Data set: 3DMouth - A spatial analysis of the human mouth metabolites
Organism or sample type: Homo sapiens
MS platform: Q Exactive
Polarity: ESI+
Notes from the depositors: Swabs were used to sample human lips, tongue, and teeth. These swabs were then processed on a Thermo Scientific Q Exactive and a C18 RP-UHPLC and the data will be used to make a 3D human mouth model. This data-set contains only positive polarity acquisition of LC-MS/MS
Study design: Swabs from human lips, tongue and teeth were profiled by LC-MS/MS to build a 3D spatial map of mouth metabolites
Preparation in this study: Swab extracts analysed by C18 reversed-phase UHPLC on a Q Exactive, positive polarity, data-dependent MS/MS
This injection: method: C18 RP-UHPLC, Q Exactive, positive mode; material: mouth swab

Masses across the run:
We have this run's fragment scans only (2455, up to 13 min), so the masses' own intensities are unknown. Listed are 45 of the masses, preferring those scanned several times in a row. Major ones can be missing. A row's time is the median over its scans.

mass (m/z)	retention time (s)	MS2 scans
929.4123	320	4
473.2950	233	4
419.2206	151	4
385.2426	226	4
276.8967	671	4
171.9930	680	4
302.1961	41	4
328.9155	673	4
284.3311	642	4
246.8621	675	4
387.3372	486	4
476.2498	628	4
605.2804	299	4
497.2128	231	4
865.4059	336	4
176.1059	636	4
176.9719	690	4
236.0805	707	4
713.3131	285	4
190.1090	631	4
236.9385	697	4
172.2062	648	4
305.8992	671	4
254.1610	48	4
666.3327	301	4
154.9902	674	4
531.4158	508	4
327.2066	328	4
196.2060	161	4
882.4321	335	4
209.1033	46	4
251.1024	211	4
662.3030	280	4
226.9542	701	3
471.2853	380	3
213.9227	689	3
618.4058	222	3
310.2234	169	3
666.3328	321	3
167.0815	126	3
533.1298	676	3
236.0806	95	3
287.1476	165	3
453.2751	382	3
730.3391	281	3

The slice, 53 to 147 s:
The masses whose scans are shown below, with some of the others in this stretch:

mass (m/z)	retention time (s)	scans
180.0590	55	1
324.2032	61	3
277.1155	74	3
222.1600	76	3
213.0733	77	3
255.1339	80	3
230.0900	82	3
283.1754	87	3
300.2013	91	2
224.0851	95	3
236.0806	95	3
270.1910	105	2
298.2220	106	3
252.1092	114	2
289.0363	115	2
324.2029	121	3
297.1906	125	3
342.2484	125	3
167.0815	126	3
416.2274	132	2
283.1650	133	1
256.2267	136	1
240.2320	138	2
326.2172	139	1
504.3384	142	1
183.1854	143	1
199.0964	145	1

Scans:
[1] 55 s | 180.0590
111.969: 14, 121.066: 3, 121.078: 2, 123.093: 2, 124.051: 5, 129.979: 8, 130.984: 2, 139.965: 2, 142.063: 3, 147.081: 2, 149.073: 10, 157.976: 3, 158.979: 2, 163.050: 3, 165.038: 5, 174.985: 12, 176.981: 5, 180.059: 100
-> Unknown.

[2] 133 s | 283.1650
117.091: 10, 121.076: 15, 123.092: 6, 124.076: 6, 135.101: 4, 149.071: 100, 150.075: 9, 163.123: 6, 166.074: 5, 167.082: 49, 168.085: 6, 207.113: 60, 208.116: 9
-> Ion C14H23N2O4+, likely [M+H]+ of C14H22N2O4; structure open.
Annotated peaks:
  117.091: C6H13O2+
  121.076: C7H9N2+
  123.092: C7H11N2+
  124.076: C7H10NO+
  135.101: C6H15O3+
  149.071: C8H9N2O+
  163.123: C10H15N2+
  167.082: C8H11N2O2+
  207.113: C11H15N2O2+

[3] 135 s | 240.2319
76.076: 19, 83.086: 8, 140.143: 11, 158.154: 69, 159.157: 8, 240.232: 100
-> Ion C15H30NO+, likely [M+H]+ of C15H29NO; structure open.
Structure candidates for C15H29NO [M+H]+, most likely first:
  0.07 N-(2-cyclohexyloxypropyl)cyclohexanamine, CC(CNC1CCCCC1)OC1CCCCC1
  0.06 1-(dicyclohexylamino)propan-2-ol, CC(O)CN(C1CCCCC1)C1CCCCC1
  0.06 N-(2-cyclohexyloxyethyl)-N-methylcyclohexanamine, CN(CCOC1CCCCC1)C1CCCCC1
  0.81 not listed
Annotated peaks:
  76.076: C3H10NO+
  83.086: C6H11+
  140.143: C9H18N+
  158.154: C9H20NO+
  240.232: C15H30NO+ (precursor)

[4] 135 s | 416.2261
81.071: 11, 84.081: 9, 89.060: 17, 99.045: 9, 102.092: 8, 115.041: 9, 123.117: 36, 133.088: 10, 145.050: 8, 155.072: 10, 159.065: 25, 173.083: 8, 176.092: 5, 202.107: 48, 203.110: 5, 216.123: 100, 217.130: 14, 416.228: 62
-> Ion C20H34NO8+, likely [M+H]+ of C20H33NO8; structure open.
Annotated peaks:
  81.071: C6H9+
  84.081: C5H10N+
  89.060: C4H9O2+
  99.045: C5H7O2+
  102.092: C5H12NO+
  115.041: C5H7O3+
  123.117: C9H15+
  145.050: C6H9O4+
  159.065: C7H11O4+
  176.092: C7H14NO4+
  202.107: C9H16NO4+
  216.123: C10H18NO4+
  416.228: C20H34NO8+ (precursor)

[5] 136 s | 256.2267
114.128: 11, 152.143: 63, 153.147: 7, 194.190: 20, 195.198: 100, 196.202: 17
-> The ion is C15H30NO2+.
Annotated peaks:
  114.128: C7H16N+
  152.143: C10H18N+
  194.190: C13H24N+

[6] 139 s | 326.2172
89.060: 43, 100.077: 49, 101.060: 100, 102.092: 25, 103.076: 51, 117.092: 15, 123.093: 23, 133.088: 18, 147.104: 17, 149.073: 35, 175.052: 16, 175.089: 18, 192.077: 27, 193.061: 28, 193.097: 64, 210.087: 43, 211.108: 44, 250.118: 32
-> The ion is C14H32NO7+.
Annotated peaks:
  89.060: C4H9O2+
  101.060: C5H9O2+
  103.076: C5H11O2+
  117.092: C6H13O2+
  147.104: C7H15O3+

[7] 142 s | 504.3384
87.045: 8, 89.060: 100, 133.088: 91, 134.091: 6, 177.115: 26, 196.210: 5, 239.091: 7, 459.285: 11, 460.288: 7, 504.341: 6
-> The ion is C22H50NO11+. Class: Organooxygen compounds.
Annotated peaks:
  87.045: C4H7O2+
  89.060: C4H9O2+
  239.091: C12H15O5+
  459.285: C20H43O11+
  504.341: C22H50NO11+ (precursor)

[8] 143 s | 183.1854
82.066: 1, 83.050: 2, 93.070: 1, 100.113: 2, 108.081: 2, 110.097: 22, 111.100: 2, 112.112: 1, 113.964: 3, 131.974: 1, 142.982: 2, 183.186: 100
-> Ion C11H23N2+, likely [M+H]+ of C11H22N2; structure open.
Annotated peaks:
  82.066: C5H8N+
  93.070: C7H9+
  100.113: C6H14N+
  110.097: C7H12N+
  112.112: C7H14N+
  183.186: C11H23N2+ (precursor)

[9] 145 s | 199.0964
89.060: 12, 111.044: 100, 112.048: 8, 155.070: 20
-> The ion is C10H15O4+.
Annotated peaks:
  89.060: C4H9O2+
  111.044: C6H7O2+

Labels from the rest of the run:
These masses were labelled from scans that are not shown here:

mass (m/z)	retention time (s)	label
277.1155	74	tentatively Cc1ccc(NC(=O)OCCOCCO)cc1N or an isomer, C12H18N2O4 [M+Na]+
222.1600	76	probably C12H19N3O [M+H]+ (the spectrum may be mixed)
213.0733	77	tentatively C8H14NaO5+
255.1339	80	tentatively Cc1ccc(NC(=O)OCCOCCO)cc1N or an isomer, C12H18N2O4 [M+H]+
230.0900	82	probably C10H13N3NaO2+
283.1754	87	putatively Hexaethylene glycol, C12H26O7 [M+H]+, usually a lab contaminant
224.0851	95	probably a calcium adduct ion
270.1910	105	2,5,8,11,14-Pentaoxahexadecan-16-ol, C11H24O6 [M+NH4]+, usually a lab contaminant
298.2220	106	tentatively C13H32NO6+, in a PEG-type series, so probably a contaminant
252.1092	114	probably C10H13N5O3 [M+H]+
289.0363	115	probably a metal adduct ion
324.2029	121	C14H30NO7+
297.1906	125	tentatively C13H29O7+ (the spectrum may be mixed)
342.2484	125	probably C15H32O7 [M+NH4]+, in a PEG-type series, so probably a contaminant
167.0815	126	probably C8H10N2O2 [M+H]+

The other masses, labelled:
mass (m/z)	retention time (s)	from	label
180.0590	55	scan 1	unassigned
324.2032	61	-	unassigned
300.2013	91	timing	probably [M+NH4]+ of the molecule that gives 283.1754 (putatively Hexaethylene glycol), usually a lab contaminant
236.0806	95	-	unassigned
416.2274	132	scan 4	probably C20H33NO8 [M+H]+
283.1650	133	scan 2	probably C14H22N2O4 [M+H]+
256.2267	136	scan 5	C15H30NO2+
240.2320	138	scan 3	probably C15H29NO [M+H]+
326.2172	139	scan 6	C14H32NO7+
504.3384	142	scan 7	C22H50NO11+
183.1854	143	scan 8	probably C11H22N2 [M+H]+
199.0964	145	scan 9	C10H15O4+

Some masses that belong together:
- At 87 s, 2 masses probably come from one molecule, putatively Hexaethylene glycol (C12H26O7), usually a lab contaminant: 283.1754 [M+H]+ and 300.2013 [M+NH4]+.